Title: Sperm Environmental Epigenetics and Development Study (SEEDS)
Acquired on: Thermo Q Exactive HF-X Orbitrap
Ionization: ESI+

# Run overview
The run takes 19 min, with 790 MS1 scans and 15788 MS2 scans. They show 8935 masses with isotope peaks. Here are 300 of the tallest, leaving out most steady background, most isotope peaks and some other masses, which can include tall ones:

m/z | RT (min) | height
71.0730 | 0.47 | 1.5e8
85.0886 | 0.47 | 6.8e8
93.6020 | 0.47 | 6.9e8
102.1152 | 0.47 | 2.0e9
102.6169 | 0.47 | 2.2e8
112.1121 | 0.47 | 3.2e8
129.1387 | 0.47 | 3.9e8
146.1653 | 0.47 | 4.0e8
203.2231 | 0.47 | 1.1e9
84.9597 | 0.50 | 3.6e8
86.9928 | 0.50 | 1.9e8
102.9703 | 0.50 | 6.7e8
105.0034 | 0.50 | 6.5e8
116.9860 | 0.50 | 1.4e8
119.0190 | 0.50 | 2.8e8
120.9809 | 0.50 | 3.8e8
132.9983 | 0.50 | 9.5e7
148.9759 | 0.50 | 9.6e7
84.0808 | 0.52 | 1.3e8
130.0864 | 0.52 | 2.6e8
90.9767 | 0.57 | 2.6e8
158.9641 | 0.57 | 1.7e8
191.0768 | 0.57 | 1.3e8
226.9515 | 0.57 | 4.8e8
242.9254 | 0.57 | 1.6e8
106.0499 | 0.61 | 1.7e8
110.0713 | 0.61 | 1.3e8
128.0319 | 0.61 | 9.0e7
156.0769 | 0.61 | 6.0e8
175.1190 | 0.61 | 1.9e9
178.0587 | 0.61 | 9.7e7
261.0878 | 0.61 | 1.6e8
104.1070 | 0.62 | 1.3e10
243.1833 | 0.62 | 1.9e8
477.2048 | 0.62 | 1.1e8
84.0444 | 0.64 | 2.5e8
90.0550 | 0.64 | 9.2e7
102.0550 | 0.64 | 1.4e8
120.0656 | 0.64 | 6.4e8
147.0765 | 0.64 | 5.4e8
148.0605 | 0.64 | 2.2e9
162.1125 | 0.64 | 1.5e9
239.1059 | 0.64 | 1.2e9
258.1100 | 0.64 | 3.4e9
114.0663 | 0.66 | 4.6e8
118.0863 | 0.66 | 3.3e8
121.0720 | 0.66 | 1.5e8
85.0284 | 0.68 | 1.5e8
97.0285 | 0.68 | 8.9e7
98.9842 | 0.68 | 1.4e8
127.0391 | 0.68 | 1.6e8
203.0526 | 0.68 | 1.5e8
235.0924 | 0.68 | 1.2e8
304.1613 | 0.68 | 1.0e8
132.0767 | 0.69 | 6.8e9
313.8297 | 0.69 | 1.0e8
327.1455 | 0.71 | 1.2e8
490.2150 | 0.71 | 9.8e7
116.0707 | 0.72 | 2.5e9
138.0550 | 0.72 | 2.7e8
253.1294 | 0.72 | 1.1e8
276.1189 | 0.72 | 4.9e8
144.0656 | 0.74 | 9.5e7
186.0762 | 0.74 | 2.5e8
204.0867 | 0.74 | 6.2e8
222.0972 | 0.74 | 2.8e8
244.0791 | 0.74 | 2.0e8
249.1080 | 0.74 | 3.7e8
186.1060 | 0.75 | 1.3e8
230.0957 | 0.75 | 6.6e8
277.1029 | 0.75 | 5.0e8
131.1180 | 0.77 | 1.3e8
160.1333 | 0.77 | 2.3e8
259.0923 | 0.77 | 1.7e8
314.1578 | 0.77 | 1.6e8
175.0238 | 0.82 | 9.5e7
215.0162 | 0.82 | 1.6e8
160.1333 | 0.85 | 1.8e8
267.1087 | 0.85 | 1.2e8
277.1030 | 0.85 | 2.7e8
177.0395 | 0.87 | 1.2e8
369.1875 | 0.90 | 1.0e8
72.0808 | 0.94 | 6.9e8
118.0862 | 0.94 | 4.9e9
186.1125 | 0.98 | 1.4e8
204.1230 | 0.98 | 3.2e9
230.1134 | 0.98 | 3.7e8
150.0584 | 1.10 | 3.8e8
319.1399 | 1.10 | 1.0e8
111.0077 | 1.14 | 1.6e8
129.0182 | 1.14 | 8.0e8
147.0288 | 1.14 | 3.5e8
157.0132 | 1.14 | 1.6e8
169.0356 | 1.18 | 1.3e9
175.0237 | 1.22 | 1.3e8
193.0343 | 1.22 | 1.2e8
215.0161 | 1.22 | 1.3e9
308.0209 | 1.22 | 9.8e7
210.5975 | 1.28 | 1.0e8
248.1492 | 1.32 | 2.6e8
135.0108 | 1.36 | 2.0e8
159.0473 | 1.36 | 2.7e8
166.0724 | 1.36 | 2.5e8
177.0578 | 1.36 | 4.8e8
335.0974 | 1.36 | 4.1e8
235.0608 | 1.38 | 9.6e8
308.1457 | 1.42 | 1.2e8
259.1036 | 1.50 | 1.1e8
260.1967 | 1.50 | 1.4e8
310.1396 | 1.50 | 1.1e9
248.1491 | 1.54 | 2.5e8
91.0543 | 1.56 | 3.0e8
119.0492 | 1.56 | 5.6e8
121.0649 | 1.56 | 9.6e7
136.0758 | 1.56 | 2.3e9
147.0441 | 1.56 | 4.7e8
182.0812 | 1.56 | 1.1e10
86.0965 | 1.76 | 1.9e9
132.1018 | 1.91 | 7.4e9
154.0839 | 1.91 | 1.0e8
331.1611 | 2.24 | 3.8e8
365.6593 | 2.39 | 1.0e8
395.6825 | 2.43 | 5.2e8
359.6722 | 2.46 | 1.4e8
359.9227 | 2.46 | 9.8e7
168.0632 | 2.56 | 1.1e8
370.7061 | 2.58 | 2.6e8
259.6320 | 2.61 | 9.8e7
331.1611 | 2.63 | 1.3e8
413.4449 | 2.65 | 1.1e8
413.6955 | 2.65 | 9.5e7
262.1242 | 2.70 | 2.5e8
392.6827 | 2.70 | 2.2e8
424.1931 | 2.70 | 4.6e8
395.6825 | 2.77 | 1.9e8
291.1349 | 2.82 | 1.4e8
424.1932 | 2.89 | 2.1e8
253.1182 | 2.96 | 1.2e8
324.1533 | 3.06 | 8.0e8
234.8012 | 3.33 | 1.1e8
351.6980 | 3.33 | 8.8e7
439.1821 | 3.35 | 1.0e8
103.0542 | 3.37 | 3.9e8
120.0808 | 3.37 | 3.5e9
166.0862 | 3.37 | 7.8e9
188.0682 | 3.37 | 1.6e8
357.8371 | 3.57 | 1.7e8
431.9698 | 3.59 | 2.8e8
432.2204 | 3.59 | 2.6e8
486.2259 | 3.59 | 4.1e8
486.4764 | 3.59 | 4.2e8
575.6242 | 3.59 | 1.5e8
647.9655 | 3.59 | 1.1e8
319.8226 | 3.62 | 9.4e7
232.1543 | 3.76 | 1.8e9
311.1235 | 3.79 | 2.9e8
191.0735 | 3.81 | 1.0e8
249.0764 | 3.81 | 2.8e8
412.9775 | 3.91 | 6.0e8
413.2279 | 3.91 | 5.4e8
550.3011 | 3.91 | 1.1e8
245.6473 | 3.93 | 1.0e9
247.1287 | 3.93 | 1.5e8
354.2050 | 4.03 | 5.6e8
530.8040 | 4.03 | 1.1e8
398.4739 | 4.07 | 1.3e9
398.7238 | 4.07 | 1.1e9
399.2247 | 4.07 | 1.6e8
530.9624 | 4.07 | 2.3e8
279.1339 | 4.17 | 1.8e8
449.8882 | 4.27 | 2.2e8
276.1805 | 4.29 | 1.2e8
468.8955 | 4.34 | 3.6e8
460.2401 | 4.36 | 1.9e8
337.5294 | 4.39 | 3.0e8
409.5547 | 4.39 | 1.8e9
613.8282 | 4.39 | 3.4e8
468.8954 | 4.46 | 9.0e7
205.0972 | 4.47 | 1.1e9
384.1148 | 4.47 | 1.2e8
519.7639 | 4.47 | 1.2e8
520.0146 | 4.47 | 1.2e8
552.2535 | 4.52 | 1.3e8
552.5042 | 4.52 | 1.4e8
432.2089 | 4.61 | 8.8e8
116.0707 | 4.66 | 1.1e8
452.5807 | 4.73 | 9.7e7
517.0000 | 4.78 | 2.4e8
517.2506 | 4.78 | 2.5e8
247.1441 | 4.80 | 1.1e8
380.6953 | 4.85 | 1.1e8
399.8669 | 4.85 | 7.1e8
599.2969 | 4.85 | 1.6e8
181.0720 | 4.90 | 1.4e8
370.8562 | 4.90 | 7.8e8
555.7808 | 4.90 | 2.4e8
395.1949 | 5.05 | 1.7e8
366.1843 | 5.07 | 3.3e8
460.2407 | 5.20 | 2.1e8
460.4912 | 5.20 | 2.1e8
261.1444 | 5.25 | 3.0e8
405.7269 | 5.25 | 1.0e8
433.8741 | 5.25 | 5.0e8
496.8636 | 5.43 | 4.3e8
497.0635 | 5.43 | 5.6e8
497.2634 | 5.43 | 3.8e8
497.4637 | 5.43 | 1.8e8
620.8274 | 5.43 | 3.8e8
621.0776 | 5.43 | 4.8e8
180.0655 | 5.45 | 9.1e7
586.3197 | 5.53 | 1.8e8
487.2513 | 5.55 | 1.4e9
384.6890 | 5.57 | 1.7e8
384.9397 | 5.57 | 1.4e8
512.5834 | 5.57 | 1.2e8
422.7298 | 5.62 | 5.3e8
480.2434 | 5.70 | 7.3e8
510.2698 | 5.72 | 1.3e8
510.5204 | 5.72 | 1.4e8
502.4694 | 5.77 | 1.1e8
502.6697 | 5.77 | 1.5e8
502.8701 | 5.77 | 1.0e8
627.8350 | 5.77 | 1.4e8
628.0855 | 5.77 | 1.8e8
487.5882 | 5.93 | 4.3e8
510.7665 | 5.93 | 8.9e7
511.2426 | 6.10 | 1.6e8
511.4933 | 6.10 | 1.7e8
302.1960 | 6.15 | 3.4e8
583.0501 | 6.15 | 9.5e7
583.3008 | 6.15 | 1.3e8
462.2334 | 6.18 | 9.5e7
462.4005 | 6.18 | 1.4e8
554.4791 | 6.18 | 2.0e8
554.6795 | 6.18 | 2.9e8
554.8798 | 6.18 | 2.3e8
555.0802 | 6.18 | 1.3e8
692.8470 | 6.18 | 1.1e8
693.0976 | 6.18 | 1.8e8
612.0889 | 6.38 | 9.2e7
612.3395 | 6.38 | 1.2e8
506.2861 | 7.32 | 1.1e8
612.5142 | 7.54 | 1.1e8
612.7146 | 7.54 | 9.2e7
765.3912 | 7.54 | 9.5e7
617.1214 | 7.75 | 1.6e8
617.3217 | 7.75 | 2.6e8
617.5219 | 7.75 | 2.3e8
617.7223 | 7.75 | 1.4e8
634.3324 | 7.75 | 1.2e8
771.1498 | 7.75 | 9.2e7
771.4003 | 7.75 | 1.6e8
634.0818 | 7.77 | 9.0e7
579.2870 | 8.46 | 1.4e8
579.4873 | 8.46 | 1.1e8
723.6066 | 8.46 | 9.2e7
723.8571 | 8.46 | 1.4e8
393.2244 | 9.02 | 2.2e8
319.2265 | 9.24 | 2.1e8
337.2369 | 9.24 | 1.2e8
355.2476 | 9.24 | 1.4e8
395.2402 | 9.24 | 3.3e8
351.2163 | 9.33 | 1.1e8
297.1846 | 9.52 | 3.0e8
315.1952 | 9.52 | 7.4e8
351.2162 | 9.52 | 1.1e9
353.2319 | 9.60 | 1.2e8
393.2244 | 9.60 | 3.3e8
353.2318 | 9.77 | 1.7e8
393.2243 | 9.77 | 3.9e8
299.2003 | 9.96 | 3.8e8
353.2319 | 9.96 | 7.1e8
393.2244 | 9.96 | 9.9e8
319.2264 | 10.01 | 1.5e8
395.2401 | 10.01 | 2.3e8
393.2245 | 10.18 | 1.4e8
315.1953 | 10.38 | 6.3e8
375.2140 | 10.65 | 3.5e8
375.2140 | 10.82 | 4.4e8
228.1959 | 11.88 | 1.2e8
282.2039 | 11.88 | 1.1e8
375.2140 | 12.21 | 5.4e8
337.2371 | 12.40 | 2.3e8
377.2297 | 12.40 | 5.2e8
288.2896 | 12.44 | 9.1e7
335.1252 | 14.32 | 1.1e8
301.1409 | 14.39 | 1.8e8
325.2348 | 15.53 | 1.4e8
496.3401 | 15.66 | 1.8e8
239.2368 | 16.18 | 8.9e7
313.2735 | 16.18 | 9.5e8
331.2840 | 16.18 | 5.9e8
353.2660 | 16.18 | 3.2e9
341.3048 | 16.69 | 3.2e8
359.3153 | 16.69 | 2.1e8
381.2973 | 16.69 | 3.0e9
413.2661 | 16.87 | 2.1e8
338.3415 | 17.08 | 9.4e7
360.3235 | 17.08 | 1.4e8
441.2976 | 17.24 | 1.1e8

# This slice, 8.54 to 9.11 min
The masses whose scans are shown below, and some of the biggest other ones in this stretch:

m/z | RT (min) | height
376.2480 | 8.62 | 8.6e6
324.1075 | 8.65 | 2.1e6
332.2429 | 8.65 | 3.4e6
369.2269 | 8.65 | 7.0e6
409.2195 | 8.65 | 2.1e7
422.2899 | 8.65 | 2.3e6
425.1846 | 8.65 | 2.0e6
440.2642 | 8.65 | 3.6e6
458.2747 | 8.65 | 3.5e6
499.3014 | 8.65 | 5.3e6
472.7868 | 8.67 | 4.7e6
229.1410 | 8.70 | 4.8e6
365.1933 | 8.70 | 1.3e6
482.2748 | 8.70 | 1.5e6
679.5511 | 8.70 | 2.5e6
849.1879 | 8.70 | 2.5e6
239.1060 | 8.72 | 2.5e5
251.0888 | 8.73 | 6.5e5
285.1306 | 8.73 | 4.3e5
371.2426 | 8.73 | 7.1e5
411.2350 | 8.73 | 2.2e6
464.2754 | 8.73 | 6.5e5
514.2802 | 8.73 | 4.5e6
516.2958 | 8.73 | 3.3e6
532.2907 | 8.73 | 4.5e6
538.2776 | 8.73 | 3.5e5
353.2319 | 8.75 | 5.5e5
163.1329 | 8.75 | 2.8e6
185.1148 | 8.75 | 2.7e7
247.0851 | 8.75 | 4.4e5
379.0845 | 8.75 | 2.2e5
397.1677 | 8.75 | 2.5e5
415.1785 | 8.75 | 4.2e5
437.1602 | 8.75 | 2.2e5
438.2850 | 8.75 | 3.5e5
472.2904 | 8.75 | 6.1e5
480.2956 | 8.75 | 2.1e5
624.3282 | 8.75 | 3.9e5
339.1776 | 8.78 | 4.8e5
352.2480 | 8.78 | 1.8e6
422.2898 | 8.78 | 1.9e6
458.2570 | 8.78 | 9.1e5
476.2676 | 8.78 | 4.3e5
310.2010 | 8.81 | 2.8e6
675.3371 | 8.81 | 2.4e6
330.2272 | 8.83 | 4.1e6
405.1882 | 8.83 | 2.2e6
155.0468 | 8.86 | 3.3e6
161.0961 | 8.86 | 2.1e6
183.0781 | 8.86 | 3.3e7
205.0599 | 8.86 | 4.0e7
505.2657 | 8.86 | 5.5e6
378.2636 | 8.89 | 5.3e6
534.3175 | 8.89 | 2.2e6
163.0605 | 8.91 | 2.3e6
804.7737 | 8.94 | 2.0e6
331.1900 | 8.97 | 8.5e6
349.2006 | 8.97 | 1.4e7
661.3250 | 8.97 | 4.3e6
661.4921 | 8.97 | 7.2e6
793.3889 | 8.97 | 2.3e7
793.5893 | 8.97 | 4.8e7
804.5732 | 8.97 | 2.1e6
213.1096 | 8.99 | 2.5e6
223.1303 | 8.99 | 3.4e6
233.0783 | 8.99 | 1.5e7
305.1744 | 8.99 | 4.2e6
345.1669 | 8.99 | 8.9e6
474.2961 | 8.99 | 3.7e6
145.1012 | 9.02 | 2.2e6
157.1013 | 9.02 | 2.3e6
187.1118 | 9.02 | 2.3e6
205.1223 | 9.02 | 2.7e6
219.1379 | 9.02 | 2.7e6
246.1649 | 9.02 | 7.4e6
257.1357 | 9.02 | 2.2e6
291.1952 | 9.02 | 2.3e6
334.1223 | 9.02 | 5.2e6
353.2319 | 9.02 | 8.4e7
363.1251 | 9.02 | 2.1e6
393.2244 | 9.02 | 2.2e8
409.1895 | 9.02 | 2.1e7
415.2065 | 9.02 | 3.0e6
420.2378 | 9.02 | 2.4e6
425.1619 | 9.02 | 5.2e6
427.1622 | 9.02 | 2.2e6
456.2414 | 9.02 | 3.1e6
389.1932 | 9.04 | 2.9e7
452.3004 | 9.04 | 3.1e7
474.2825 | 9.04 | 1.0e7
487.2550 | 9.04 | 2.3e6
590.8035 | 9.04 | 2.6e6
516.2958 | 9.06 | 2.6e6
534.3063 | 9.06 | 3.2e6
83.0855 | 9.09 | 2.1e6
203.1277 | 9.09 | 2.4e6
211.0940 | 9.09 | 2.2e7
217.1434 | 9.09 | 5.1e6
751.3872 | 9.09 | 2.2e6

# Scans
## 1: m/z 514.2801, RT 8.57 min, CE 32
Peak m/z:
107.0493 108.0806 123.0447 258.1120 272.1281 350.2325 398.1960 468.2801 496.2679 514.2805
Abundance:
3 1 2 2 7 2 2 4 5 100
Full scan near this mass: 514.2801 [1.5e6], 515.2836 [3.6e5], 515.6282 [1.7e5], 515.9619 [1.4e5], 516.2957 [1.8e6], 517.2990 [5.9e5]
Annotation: The ion is C29H40NO7+.
Assigned peaks:
- 107.0493 = C7H7O+
- 108.0806 = C7H10N+
- 123.0447 = C7H7O2+
- 258.1120 = C15H16NO3+
- 272.1281 = C16H18NO3+
- 350.2325 = C20H32NO4+
- 398.1960 = C23H28NO5+
- 514.2805 = precursor

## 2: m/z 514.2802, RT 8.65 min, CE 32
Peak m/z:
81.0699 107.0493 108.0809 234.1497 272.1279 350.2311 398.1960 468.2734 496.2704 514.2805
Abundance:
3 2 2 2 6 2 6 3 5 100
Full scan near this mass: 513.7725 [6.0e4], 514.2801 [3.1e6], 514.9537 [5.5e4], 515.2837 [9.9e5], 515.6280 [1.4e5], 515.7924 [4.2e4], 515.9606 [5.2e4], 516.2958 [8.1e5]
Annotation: The ion is C29H40NO7+.
Assigned peaks:
- 81.0699 = C6H9+
- 107.0493 = C7H7O+
- 108.0809 = C7H10N+
- 234.1497 = C14H20NO2+
- 272.1279 = C16H18NO3+
- 398.1960 = C23H28NO5+
- 468.2734 = C28H38NO5+
- 496.2704 = C29H38NO6+
- 514.2805 = precursor

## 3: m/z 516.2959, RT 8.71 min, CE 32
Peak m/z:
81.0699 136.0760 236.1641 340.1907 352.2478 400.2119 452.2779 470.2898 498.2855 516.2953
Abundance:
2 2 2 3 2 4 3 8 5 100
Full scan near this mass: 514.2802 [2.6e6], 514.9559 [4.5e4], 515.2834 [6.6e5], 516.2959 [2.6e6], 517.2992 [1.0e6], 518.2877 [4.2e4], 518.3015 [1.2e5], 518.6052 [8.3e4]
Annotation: C29H42NO7+; most likely C29H41NO7 as [M+H]+. No structure assigned.
Assigned peaks:
- 81.0699 = C6H9+
- 136.0760 = C8H10NO+
- 236.1641 = C14H22NO2+
- 340.1907 = C21H26NO3+
- 352.2478 = C20H34NO4+
- 400.2119 = C23H30NO5+
- 452.2779 = C25H40O7+•
- 470.2898 = C28H40NO5+
- 498.2855 = C29H40NO6+
- 516.2953 = precursor

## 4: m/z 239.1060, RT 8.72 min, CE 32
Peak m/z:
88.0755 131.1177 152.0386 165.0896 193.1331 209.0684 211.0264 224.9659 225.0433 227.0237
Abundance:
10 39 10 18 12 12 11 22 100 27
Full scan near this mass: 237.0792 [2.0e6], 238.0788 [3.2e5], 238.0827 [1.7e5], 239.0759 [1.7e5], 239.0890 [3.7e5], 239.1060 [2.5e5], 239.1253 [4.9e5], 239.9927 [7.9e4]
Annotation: Best ion formula, uncertain: C8H19N2O4S+. The spectrum may be mixed.

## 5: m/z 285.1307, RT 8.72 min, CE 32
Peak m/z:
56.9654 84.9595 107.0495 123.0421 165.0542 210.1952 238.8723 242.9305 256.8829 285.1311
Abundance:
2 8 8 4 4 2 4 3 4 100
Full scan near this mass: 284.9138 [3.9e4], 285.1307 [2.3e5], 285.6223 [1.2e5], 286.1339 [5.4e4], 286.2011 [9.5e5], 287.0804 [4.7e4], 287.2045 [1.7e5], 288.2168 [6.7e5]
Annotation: The ion is C12H22NaO6+. This ion alone may not settle the call.

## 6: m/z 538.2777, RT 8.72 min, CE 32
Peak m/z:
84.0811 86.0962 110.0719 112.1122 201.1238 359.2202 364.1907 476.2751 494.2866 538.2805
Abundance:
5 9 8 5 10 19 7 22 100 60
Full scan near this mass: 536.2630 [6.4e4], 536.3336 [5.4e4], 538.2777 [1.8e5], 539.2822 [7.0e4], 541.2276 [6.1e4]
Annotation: C29H41NNaO7+; most likely C29H41NO7 as [M+Na]+. No structure assigned. This ion alone may not settle the call.
Assigned peaks:
- 84.0811 = C5H10N+
- 86.0962 = C5H12N+
- 112.1122 = C7H14N+
- 359.2202 = C20H32NaO4+
- 364.1907 = C23H26NO3+
- 494.2866 = C28H41NNaO5+
- 538.2805 = precursor

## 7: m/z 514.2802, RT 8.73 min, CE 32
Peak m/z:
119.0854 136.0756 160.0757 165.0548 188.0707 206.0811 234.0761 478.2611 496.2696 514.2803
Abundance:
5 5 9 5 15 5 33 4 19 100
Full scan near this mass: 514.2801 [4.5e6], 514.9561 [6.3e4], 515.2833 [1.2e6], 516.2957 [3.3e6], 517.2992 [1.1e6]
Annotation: Best ion formula, uncertain: C29H40NO7+.
Assigned peaks:
- 119.0854 = C9H11+
- 136.0756 = C8H10NO+
- 160.0757 = C10H10NO+
- 165.0548 = C9H9O3+
- 188.0707 = C11H10NO2+
- 206.0811 = C11H12NO3+
- 234.0761 = C12H12NO4+
- 496.2696 = C29H38NO6+
- 514.2803 = precursor

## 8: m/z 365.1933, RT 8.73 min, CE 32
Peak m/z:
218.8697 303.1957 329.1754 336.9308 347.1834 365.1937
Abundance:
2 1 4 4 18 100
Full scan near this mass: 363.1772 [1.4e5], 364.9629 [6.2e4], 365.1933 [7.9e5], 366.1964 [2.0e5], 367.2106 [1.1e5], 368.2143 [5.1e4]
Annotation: C18H30NaO6+; most likely C18H30O6 as [M+Na]+. No structure assigned.
Possible structures for C18H30O6 [M+Na]+ (probability):
- 2,3-Dinor-6-keto-prostaglandin F1 a, CCCCCC(O)C=CC1C(O)CC(O)C1CC(=O)CCC(=O)O: 0.35
- 2,3-Dinor-TXB2 (LMFA03030003), CCCCCC(O)C=CC1OC(O)CC(O)C1CC=CCC(=O)O: 0.14
- CCCCCC(C=CC1C(O)CC(=O)C1CCCCC(=O)O)OO: 0.03
- none of these: 0.48
Assigned peaks:
- 347.1834 = C18H28NaO5+
- 365.1937 = precursor

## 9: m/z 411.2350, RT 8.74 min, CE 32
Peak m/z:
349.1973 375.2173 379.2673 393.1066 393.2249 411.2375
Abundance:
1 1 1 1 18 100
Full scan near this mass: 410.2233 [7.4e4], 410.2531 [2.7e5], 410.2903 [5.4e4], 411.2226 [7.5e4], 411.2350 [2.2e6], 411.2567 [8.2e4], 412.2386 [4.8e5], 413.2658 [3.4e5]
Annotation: Best ion formula, uncertain: C20H36NaO7+. A better scan would help confirm this.
Assigned peaks:
- 393.2249 = C20H34NaO6+
- 411.2375 = precursor

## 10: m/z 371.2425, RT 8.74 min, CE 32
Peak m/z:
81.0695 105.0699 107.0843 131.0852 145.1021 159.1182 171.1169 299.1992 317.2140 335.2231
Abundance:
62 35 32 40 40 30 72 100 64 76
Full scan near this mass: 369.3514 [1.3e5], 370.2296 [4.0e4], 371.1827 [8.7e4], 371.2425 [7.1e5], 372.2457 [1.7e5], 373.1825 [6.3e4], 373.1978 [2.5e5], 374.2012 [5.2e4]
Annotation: Best ion formula, uncertain: C20H35O6+. This ion alone may not settle the call.
Assigned peaks:
- 81.0695 = C6H9+
- 105.0699 = C8H9+
- 131.0852 = C10H11+
- 145.1021 = C11H13+
- 171.1169 = C13H15+
- 335.2231 = C20H31O4+

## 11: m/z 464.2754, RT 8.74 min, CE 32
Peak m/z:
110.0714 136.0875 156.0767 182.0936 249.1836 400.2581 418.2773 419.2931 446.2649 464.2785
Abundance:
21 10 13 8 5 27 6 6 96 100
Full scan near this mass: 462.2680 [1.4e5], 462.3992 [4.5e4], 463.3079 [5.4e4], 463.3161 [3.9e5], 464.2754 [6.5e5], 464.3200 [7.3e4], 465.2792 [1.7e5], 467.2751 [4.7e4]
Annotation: C24H38N3O6+; most likely C24H37N3O6 as [M+H]+. No structure assigned.
Assigned peaks:
- 110.0714 = C5H8N3+
- 136.0875 = C7H10N3+
- 156.0767 = C6H10N3O2+
- 400.2581 = C20H36N2O6+•
- 446.2649 = C24H36N3O5+
- 464.2785 = precursor

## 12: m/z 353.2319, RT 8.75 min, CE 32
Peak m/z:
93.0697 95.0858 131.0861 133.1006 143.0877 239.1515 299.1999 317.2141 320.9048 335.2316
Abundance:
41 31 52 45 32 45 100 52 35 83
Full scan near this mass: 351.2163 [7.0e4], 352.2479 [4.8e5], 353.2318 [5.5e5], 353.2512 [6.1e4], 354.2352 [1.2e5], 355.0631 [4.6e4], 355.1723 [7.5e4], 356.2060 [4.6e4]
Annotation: The ion is C20H33O5+.
Possible structures for C20H32O5 [M+H]+ (probability):
- PGI2, CCCCCC(O)C=CC1C(O)CC2OC(=CCCCC(=O)O)CC21: 0.29
- Grayanotoxin II, C=C1C2CCC3C(O)C2(CC(O)C2(O)C1CC(O)C2(C)C)CC3(C)O: 0.06
- none of these: 0.65
Assigned peaks:
- 93.0697 = C7H9+
- 95.0858 = C7H11+
- 131.0861 = C10H11+
- 133.1006 = C10H13+
- 299.1999 = C20H27O2+

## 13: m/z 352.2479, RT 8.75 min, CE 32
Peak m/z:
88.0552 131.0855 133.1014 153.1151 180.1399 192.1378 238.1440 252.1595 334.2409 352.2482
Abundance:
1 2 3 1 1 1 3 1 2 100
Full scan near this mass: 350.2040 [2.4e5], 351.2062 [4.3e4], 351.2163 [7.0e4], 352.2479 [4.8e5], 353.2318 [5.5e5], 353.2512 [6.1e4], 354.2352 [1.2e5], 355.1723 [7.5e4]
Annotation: The ion is C20H34NO4+.
Assigned peaks:
- 131.0855 = C10H11+
- 133.1014 = C10H13+
- 192.1378 = C12H18NO+
- 238.1440 = C13H20NO3+
- 252.1595 = C14H22NO3+
- 352.2482 = precursor

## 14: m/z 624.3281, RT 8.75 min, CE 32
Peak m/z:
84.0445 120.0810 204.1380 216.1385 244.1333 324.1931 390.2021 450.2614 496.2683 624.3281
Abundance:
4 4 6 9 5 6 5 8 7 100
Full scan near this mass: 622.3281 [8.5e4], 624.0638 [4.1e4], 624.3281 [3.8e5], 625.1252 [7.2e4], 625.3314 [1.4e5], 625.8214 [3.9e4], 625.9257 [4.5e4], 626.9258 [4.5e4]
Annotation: Ranked ion formulas (unconfirmed): C34H46N3O8+ 0.74. If C34H46N3O8+: assigned product ions: 496.2683 C29H38NO6+, 390.2021 C20H28N3O5+, 244.1333 C15H18NO2+, 216.1385 C14H18NO+, 204.1380 C13H18NO+, 120.0810 C8H10N+, 84.0445 C4H6NO+. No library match.

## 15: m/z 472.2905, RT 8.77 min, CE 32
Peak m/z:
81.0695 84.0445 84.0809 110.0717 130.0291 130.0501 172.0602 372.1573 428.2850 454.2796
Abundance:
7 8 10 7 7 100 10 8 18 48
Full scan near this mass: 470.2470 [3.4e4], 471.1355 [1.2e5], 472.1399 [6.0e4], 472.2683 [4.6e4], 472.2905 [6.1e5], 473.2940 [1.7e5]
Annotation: Best ion formula, uncertain: C24H42NO8+. This ion alone may not settle the call.
Assigned peaks:
- 81.0695 = C6H9+
- 84.0445 = C4H6NO+
- 84.0809 = C5H10N+
- 130.0501 = C5H8NO3+
- 172.0602 = C7H10NO4+
- 454.2796 = C24H40NO7+

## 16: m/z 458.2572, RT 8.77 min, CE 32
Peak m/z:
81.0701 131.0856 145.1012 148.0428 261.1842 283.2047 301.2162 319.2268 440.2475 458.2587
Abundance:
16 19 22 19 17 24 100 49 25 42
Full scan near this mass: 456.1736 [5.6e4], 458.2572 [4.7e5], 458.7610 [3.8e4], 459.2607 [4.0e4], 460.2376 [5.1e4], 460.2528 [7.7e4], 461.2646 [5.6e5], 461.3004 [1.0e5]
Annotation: The ion is C23H40NO6S+.
Assigned peaks:
- 81.0701 = C6H9+
- 131.0856 = C10H11+
- 145.1012 = C11H13+
- 148.0428 = C5H10NO2S+
- 261.1842 = C17H25O2+
- 301.2162 = C20H29O2+
- 319.2268 = C20H31O3+
- 440.2475 = C23H38NO5S+
- 458.2587 = precursor

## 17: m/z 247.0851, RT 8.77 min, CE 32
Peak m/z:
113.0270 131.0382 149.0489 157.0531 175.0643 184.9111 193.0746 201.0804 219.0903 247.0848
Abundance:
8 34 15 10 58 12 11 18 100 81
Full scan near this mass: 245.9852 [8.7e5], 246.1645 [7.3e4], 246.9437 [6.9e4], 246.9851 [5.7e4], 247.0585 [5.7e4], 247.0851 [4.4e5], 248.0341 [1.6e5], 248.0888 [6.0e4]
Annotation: Precursor loses CO to 219.0903, CH2O2 to 201.0804. No formula scored well. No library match.

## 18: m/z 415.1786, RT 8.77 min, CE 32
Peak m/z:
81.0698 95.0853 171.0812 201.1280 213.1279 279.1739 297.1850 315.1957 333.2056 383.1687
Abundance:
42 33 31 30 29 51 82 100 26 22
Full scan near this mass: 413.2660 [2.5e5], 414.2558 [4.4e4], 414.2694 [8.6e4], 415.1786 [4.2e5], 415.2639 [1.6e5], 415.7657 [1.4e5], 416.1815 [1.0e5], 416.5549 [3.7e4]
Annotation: Fragments with one fitting formula: 95.0853 C7H11+, 81.0698 C6H9+. No formula scored well. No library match.

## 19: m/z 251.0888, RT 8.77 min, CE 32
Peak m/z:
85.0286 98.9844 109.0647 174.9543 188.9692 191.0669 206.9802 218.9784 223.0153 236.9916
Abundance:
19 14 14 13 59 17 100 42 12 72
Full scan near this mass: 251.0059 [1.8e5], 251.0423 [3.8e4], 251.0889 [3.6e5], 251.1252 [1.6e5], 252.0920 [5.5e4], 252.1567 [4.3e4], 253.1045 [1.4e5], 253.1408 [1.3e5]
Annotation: Fragments with one fitting formula: 109.0647 C7H9O+, 85.0286 C4H5O2+. No formula scored well. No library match. The spectrum may be mixed.

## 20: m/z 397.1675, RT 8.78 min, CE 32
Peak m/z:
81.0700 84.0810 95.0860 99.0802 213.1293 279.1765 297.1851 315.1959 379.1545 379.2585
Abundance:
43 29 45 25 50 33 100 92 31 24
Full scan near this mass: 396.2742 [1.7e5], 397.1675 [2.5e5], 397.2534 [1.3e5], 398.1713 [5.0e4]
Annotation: Fragments with one fitting formula: 99.0802 C6H11O+, 95.0860 C7H11+, 84.0810 C5H10N+, 81.0700 C6H9+. No formula scored well. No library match.

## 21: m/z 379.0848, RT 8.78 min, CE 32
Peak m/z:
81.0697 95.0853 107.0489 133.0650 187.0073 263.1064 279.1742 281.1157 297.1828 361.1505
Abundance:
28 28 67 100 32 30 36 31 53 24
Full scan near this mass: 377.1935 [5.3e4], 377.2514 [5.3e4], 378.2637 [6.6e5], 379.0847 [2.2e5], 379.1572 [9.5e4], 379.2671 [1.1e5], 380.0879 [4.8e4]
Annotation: Best ion formula, uncertain: C18H19O7S+.

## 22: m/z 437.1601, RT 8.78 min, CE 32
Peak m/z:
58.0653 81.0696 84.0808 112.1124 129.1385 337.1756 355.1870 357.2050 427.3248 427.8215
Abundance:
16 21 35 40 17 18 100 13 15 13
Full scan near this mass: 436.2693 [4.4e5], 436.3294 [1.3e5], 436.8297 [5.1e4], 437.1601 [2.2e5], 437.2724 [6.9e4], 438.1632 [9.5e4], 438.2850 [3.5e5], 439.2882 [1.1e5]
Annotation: Fragments with one fitting formula: 129.1385 C7H17N2+, 112.1124 C7H14N+, 84.0808 C5H10N+, 81.0696 C6H9+, 58.0653 C3H8N+. No formula scored well. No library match.

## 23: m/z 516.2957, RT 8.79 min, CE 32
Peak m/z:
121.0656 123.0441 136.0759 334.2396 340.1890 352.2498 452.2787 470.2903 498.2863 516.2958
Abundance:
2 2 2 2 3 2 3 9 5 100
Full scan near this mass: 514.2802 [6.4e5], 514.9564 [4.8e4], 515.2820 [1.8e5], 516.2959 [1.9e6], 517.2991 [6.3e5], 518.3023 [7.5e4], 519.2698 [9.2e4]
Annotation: C29H42NO7+; most likely C29H41NO7 as [M+H]+. No structure assigned.
Assigned peaks:
- 121.0656 = C8H9O+
- 123.0441 = C7H7O2+
- 136.0759 = C8H10NO+
- 340.1890 = C18H28O6+•
- 452.2787 = C28H38NO4+
- 470.2903 = C28H40NO5+
- 498.2863 = C29H40NO6+
- 516.2958 = precursor

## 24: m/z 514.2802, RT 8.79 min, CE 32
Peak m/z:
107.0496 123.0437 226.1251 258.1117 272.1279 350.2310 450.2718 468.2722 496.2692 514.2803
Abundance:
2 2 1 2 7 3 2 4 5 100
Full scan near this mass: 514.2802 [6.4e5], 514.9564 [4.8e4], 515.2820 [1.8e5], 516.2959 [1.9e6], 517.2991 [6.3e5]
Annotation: The ion is C29H40NO7+.
Assigned peaks:
- 107.0496 = C7H7O+
- 123.0437 = C7H7O2+
- 258.1117 = C15H16NO3+
- 272.1279 = C16H18NO3+
- 496.2692 = C29H38NO6+
- 514.2803 = precursor

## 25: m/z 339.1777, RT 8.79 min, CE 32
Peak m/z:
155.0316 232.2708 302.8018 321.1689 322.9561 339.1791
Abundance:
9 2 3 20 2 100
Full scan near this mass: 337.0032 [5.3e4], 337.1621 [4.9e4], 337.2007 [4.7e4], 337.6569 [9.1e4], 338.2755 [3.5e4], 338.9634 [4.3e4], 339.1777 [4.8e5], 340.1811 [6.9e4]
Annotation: Best ion formula, uncertain: C16H28NaO6+.

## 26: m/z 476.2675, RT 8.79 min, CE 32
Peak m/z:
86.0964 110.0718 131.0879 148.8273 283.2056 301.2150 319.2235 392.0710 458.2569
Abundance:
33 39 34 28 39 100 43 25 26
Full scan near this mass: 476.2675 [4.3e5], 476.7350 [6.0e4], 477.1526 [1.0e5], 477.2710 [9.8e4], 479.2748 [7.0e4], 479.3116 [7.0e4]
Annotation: Best ion formula, uncertain: C23H42NO7S+. This ion alone may not settle the call.

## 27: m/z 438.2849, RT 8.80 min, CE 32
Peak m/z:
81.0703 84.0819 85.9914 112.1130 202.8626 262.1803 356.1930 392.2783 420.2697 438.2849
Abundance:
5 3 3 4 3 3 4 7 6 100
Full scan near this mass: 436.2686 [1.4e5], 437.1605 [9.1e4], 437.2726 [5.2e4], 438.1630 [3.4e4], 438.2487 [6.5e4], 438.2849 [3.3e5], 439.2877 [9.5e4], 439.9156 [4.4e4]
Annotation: Best ion formula, uncertain: C24H40NO6+.

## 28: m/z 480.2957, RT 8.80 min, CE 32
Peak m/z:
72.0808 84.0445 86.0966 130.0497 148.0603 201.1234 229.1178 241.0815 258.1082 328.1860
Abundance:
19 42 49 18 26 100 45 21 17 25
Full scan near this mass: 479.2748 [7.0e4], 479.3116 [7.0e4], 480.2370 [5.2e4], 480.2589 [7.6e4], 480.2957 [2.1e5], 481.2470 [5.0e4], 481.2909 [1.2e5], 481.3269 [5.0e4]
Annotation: Fragments with one fitting formula: 130.0497 C5H8NO3+, 86.0966 C5H12N+, 84.0445 C4H6NO+, 72.0808 C4H10N+. No formula scored well. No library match.

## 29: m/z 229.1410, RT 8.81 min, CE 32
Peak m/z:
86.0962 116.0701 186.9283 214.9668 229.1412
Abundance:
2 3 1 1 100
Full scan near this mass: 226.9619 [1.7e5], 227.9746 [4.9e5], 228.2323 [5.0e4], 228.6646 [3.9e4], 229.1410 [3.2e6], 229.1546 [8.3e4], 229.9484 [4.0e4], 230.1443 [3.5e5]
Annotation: Reads as inorganic or metal-containing ion. A better scan would help confirm this.

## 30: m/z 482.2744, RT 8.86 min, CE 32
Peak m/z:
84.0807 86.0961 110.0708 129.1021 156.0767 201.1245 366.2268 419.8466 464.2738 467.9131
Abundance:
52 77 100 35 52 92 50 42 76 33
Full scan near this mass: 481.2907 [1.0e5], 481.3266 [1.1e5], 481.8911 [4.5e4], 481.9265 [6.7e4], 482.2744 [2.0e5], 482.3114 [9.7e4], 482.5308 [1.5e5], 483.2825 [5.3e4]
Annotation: Fragments with one fitting formula: 156.0767 C6H10N3O2+, 129.1021 C6H13N2O+, 86.0961 C5H12N+, 84.0807 C5H10N+. No formula scored well. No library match. The spectrum may be mixed.

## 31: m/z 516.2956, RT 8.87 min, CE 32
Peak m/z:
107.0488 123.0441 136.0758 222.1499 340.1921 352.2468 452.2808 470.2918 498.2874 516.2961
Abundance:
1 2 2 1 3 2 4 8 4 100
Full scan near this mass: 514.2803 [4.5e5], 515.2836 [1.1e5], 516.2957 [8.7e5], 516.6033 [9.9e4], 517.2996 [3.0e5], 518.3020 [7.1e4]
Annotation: C29H42NO7+; most likely C29H41NO7 as [M+H]+. No structure assigned.
Assigned peaks:
- 107.0488 = C7H7O+
- 123.0441 = C7H7O2+
- 136.0758 = C8H10NO+
- 222.1499 = C13H20NO2+
- 340.1921 = C21H26NO3+
- 452.2808 = C28H38NO4+
- 470.2918 = C28H40NO5+
- 516.2961 = precursor

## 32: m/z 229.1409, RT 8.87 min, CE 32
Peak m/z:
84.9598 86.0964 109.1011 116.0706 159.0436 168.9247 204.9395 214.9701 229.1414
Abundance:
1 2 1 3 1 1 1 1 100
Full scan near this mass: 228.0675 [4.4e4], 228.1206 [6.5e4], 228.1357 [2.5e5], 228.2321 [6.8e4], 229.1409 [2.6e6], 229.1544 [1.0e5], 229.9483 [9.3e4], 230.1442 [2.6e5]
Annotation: Reads as inorganic or metal-containing ion. A better scan would help confirm this.

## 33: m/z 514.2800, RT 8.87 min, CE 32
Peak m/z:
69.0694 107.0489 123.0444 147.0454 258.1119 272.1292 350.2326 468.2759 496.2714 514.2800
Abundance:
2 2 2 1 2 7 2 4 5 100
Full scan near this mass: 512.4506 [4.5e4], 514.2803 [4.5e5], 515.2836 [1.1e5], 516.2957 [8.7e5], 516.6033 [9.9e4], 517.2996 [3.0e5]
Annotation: The ion is C29H40NO7+.
Assigned peaks:
- 69.0694 = C5H9+
- 107.0489 = C7H7O+
- 123.0444 = C7H7O2+
- 258.1119 = C15H16NO3+
- 272.1292 = C16H18NO3+
- 350.2326 = C20H32NO4+
- 468.2759 = C28H38NO5+
- 496.2714 = C29H38NO6+
- 514.2800 = precursor

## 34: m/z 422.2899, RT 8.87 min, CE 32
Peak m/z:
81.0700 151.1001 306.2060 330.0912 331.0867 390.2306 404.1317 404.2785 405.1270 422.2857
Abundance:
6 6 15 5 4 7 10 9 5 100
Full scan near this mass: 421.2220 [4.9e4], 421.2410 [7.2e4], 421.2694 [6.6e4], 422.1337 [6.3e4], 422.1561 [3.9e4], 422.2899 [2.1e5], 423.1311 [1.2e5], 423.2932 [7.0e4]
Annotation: Precursor loses H2O to 404.2785. Fragments with one fitting formula: 81.0700 C6H9+. No formula scored well. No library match.

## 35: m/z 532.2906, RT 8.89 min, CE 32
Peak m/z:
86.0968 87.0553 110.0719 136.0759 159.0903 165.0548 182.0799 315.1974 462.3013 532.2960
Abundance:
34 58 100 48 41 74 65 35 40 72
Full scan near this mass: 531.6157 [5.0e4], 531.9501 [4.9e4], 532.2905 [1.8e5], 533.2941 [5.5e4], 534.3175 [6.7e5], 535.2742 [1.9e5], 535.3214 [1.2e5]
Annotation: Fragments with one fitting formula: 136.0759 C8H10NO+, 87.0553 C3H7N2O+, 86.0968 C5H12N+. No formula scored well. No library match.

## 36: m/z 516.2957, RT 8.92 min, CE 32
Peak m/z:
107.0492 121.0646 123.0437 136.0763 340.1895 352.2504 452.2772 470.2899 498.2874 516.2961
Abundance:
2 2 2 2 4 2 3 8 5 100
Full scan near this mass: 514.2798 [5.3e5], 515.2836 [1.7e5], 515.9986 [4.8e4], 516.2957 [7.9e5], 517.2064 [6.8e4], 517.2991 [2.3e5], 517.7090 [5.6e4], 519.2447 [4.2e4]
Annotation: C29H42NO7+; most likely C29H41NO7 as [M+H]+. No structure assigned.
Assigned peaks:
- 107.0492 = C7H7O+
- 121.0646 = C8H9O+
- 123.0437 = C7H7O2+
- 136.0763 = C8H10NO+
- 340.1895 = C18H28O6+•
- 452.2772 = C25H40O7+•
- 470.2899 = C28H40NO5+
- 516.2961 = precursor

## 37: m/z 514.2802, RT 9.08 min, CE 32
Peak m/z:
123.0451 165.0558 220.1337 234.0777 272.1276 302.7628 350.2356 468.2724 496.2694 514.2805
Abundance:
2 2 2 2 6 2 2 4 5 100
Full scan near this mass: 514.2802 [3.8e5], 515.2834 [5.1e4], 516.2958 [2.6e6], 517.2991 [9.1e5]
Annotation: Best ion formula, uncertain: C29H40NO7+. A better scan would help confirm this.
Assigned peaks:
- 123.0451 = C7H7O2+
- 220.1337 = C13H18NO2+
- 272.1276 = C16H18NO3+
- 496.2694 = C29H38NO6+
- 514.2805 = precursor

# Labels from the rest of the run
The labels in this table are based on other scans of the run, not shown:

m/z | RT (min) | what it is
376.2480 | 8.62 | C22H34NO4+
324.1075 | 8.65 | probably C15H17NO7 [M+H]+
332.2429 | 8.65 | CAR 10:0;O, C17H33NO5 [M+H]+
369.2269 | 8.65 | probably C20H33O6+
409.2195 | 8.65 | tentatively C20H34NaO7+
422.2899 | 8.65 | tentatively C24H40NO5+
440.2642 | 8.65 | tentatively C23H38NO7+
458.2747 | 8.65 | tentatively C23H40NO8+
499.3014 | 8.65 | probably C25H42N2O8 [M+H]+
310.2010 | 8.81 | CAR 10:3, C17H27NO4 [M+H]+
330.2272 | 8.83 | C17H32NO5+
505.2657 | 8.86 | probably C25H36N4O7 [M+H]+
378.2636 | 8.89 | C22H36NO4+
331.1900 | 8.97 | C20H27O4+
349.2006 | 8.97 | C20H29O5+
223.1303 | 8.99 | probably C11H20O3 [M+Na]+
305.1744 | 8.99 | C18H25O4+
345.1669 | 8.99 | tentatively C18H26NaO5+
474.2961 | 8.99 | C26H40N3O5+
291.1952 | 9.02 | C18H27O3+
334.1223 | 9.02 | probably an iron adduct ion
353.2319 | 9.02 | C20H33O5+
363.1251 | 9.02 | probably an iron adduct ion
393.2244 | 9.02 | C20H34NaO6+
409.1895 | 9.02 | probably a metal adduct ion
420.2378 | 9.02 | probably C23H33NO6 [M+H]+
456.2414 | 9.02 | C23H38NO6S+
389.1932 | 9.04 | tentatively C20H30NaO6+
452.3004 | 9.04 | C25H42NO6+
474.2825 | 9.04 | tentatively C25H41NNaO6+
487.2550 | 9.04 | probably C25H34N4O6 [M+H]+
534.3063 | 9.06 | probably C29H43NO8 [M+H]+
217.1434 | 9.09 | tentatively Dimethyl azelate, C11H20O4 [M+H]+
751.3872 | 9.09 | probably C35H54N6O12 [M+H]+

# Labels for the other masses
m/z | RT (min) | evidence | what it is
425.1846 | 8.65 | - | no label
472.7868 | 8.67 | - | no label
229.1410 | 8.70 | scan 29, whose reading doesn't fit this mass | no label
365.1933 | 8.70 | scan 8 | probably C18H30O6 [M+Na]+
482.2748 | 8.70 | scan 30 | no label
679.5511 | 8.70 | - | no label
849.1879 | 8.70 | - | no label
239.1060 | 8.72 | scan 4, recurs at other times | tentatively C8H19N2O4S+ (the spectrum may be mixed) (perhaps background, or a peak's tail)
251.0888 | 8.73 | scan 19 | no label
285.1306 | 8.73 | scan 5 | probably C12H22NaO6+
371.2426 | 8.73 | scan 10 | tentatively C20H35O6+
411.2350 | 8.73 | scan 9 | tentatively C20H36NaO7+
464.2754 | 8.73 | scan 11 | probably C24H37N3O6 [M+H]+
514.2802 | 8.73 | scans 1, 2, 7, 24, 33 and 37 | C29H40NO7+
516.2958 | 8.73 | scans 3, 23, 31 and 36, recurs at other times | probably C29H41NO7 [M+H]+ (perhaps background, or a peak's tail)
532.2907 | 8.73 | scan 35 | no label
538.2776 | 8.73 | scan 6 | probably C29H41NO7 [M+Na]+
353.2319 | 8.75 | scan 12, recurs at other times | C20H33O5+ (perhaps background, or a peak's tail)
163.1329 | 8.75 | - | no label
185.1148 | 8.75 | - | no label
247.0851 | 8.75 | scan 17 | no label
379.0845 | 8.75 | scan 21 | tentatively C18H19O7S+
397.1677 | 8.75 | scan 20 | no label
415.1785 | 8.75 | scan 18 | no label
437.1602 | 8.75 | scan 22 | no label
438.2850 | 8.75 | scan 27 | tentatively C24H40NO6+
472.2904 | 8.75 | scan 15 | tentatively C24H42NO8+
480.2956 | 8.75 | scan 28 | no label
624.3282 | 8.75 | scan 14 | no label
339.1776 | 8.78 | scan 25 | tentatively C16H28NaO6+
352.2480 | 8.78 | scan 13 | C20H34NO4+
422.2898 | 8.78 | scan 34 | no label
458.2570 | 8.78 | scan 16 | C23H40NO6S+
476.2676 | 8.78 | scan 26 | tentatively C23H42NO7S+
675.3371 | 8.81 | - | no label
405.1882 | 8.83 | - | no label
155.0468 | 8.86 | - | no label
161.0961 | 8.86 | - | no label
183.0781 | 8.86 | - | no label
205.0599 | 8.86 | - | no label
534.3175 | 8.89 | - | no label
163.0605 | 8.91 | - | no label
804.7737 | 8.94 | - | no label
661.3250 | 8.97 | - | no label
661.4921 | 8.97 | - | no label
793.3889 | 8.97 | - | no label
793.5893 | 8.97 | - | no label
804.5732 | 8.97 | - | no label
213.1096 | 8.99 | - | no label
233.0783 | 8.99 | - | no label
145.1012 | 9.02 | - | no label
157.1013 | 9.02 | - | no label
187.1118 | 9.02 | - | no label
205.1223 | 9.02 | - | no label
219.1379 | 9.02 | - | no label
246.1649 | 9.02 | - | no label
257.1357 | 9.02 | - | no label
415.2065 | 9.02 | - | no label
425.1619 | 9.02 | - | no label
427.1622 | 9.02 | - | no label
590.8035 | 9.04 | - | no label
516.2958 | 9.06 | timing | probably [M+H-H2O]+ of the molecule that gives 534.3063 (C29H43NO8)
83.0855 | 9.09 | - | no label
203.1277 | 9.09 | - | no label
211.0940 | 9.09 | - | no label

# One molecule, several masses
- At 9.06 min, 2 masses probably come from one molecule, C29H43NO8: 534.3063 [M+H]+ and 516.2958 [M+H-H2O]+.